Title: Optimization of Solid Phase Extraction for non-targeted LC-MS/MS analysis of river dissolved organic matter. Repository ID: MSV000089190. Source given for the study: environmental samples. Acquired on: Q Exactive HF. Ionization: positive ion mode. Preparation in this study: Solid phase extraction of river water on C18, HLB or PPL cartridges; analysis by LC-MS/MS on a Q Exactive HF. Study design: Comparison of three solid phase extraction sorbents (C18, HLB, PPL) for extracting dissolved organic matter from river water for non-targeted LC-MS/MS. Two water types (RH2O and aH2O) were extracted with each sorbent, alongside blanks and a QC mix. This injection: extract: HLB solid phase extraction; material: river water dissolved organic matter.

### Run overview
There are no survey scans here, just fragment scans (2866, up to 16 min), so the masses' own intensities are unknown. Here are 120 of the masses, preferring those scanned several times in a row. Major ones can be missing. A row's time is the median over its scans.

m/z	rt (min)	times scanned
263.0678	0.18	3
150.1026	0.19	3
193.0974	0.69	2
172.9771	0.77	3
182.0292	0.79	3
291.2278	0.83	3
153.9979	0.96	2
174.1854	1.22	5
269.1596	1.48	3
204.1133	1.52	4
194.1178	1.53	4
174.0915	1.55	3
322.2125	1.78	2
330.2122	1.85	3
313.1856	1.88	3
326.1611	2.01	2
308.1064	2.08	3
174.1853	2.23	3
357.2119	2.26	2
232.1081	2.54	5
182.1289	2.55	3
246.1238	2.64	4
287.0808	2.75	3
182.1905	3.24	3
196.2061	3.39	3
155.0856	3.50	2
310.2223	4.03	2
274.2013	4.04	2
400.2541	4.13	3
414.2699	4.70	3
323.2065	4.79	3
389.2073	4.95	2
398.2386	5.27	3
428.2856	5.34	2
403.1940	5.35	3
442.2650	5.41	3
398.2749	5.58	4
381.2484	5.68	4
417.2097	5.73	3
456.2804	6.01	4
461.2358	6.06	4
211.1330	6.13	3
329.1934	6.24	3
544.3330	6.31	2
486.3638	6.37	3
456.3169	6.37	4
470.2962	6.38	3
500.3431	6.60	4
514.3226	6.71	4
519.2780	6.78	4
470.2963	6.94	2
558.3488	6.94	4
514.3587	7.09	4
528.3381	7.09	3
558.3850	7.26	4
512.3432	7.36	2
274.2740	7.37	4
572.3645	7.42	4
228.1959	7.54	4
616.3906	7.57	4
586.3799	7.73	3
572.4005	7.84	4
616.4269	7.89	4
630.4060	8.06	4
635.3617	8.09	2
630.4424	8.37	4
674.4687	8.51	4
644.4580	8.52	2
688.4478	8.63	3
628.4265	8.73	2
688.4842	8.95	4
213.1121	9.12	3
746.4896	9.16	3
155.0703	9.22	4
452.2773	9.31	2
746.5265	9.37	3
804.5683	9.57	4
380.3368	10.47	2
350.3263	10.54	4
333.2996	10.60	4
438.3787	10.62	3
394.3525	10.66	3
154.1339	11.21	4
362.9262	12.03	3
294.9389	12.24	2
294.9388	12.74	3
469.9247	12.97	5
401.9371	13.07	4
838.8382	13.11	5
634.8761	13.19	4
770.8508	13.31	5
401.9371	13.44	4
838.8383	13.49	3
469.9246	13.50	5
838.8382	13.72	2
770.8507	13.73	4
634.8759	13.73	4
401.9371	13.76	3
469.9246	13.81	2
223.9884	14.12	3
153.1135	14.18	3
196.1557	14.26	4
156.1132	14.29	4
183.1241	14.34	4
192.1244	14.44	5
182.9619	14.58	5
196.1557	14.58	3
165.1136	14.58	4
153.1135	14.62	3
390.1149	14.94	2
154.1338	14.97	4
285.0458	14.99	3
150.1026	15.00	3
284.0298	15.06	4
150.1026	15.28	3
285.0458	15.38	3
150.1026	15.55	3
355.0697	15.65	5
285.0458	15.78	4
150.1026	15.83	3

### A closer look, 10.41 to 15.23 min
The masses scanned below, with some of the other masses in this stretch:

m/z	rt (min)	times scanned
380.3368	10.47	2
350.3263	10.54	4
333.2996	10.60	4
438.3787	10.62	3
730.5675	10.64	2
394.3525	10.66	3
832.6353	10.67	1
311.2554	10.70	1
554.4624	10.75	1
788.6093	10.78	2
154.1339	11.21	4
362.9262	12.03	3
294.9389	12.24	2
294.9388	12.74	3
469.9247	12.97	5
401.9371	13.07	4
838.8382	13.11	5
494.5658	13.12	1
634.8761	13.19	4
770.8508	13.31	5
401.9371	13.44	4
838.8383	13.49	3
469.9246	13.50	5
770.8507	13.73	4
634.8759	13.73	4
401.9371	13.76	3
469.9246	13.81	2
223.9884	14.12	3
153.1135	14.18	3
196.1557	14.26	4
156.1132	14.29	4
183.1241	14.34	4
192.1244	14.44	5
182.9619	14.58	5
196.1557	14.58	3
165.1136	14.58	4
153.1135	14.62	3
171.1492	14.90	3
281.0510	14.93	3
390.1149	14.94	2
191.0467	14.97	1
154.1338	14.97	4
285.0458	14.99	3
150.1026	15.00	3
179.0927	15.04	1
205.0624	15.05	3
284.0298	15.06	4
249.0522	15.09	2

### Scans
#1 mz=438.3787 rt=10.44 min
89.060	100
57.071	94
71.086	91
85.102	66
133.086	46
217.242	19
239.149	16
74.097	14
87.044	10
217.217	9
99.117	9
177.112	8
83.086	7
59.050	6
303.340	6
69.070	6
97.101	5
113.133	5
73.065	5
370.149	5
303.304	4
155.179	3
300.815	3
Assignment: Ion C23H52NO6+, likely [M+NH4]+ of C23H48O6; structure open. Class: Organooxygen compounds.

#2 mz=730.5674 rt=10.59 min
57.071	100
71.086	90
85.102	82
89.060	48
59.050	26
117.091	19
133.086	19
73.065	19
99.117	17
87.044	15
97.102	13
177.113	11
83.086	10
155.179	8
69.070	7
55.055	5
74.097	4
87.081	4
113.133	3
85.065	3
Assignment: Ion C37H80NO12+, likely [M+NH4]+ of C37H76O12; structure open. Class: Organooxygen compounds.
Ranked candidates for C37H76O12 [M+NH4]+:
- CCCCCCCCCCCCOCC(C)OCC(C)OCC(C)OCCOCCOCCOCCOCCOCCOCCOCCO (in silico): 12%
- CCCCCCCCCCCCCCCOCCOCCOCCOCCOCCOCCOCCOCCOCCOCCOCCO: 6%
- something else: 82%

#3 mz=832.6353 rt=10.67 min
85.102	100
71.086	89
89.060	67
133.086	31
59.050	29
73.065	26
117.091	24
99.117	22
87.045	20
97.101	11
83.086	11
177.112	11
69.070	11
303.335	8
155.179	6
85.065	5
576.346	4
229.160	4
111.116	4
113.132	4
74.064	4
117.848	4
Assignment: Ion C42H90NO14+, likely [M+NH4]+ of C42H86O14; structure open. Class: Organooxygen compounds.
Ranked candidates for C42H86O14 [M+NH4]+:
- CCCCCCCCCCCCOCC(C)OCC(C)OCC(C)OCC(C)OCCOCCOCCOCCOCCOCCOCCOCCOCCO (in silico): 16%
- CCCCCCCCCCCCCCCCOCCOCCOCCOCCOCCOCCOCCOCCOCCOCCOCCOCCOCCO: 6%
- something else: 78%

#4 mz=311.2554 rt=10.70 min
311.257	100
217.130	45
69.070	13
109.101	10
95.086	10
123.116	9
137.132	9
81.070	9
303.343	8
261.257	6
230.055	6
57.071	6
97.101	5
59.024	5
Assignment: Fragments with one fitting formula: 109.101 C8H13+, 97.101 C7H13+, 95.086 C7H11+, 81.070 C6H9+, 69.070 C5H9+.

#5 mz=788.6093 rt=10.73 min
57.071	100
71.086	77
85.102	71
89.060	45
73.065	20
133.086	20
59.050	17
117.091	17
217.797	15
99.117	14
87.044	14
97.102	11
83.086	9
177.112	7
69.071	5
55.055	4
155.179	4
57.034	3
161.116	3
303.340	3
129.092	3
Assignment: Ion C40H86NO13+, likely [M+NH4]+ of C40H82O13; structure open. Class: Organooxygen compounds.
Ranked candidates for C40H82O13 [M+NH4]+:
- CCCCCCCCCCCCOCC(C)OCC(C)OCC(C)OCC(C)OCCOCCOCCOCCOCCOCCOCCOCCO (in silico): 17%
- CCCCCCCCCCCCCCCCOCCOCCOCCOCCOCCOCCOCCOCCOCCOCCOCCOCCO: 3%
- something else: 80%

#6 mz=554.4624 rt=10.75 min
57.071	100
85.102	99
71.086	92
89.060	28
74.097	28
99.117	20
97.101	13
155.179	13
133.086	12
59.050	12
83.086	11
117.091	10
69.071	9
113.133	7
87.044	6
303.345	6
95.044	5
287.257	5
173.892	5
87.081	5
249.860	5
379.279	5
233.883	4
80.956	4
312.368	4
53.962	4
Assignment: The ion is C29H64NO8+. Class: Organooxygen compounds.

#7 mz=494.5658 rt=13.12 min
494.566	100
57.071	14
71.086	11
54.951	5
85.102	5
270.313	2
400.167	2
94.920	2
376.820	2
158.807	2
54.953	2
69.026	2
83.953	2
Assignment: The ion is C34H72N+. A better scan would help confirm this.

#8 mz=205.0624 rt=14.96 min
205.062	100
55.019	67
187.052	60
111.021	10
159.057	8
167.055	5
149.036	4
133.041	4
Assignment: Losses from the precursor: H2O to 187.052, CH2O2 to 159.057.

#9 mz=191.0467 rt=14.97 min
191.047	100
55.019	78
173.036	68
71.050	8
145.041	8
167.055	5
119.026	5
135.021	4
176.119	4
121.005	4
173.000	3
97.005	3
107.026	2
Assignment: Losses from the precursor: H2O to 173.036. Best ion formula, uncertain: C7H12O4P+.

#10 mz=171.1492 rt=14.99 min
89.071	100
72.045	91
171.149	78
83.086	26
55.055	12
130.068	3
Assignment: Ion C9H19N2O+, likely [M+H]+ of C9H18N2O; structure open.
Ranked candidates for C9H18N2O [M+H]+:
- 3-Cyclohexyl-1,1-dimethylurea, CN(C)C(=O)NC1CCCCC1: 14%
- something else: 86%

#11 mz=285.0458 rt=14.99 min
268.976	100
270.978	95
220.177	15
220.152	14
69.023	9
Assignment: Reads as inorganic or metal-containing ion. A better scan would help confirm this.

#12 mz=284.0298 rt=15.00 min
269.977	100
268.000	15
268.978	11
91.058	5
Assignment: Reads as inorganic or metal-containing ion.

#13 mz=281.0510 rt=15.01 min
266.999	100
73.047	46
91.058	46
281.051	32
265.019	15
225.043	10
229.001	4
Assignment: Reads as siloxane background ion.

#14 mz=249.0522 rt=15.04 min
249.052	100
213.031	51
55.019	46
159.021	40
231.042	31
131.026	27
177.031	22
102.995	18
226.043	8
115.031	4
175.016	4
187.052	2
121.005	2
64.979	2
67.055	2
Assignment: Losses from the precursor: H2O to 231.042, 2 H2O to 213.031, C6H10O4 to 102.995. Best ion formula, uncertain: C9H14O6P+.

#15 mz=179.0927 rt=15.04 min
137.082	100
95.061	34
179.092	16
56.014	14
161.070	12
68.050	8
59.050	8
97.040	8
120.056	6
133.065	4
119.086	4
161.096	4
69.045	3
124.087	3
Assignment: Losses from the precursor: C2H2O to 137.082. Ion C8H11N4O+, likely [M+H]+ of C8H10N4O; structure open.

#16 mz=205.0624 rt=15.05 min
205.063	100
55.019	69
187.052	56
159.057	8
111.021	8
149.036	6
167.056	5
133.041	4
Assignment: Losses from the precursor: H2O to 187.052, CH2O2 to 159.057.

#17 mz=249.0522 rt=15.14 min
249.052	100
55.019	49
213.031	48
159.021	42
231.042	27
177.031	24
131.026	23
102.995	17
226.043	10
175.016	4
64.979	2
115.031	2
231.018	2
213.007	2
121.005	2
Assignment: Losses from the precursor: H2O to 231.042, 2 H2O to 213.031, C6H10O4 to 102.995. Best ion formula, uncertain: C9H14O6P+.

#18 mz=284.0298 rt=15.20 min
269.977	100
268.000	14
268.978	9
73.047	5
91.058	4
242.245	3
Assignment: Reads as inorganic or metal-containing ion.

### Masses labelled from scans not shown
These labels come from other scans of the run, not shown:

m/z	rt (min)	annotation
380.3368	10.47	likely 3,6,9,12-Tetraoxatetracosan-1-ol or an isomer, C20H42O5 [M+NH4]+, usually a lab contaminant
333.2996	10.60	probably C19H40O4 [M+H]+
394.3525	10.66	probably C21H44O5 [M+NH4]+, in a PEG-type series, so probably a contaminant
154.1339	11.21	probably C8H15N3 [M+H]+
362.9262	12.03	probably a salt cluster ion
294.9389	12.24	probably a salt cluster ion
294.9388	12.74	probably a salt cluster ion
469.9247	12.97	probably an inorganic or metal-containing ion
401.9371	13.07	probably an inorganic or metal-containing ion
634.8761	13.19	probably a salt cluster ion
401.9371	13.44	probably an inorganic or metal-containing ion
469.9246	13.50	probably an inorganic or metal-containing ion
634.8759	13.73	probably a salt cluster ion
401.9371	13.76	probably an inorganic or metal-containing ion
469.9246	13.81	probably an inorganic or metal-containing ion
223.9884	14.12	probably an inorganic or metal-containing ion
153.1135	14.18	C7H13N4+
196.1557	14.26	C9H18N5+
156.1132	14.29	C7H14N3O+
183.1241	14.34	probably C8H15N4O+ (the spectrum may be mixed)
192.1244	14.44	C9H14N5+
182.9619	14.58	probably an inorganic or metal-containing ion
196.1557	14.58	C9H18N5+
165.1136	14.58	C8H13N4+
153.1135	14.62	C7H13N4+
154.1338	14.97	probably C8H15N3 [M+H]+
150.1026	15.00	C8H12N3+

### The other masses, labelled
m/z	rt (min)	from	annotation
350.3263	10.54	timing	probably [M+NH4]+ of the molecule that gives 333.2996 (C19H40O4)
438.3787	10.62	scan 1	probably C23H48O6 [M+NH4]+, in a PEG-type series, so probably a contaminant
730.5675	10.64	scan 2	probably C37H76O12 [M+NH4]+
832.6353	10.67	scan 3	probably C42H86O14 [M+NH4]+
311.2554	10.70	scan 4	unknown
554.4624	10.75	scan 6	C29H64NO8+
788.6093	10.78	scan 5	probably C40H82O13 [M+NH4]+
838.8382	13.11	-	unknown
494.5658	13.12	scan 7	probably C34H72N+
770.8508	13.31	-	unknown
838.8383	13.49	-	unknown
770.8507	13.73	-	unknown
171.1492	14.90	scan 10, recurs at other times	probably C9H18N2O [M+H]+ (perhaps background, or a peak's tail)
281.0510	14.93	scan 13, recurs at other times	probably a siloxane background ion (perhaps background, or a peak's tail)
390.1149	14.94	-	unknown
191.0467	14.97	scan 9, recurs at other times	tentatively C7H12O4P+ (perhaps background, or a peak's tail)
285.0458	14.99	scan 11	probably an inorganic or metal-containing ion
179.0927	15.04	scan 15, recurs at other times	probably C8H10N4O [M+H]+ (perhaps background, or a peak's tail)
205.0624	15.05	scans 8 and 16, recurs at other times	unknown (perhaps background, or a peak's tail)
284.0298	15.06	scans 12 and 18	probably an inorganic or metal-containing ion
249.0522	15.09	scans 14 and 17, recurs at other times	tentatively C9H14O6P+ (perhaps background, or a peak's tail)

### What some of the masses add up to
- At 10.60 min, 2 masses probably come from one molecule, C19H40O4: 333.2996 [M+H]+ and 350.3263 [M+NH4]+.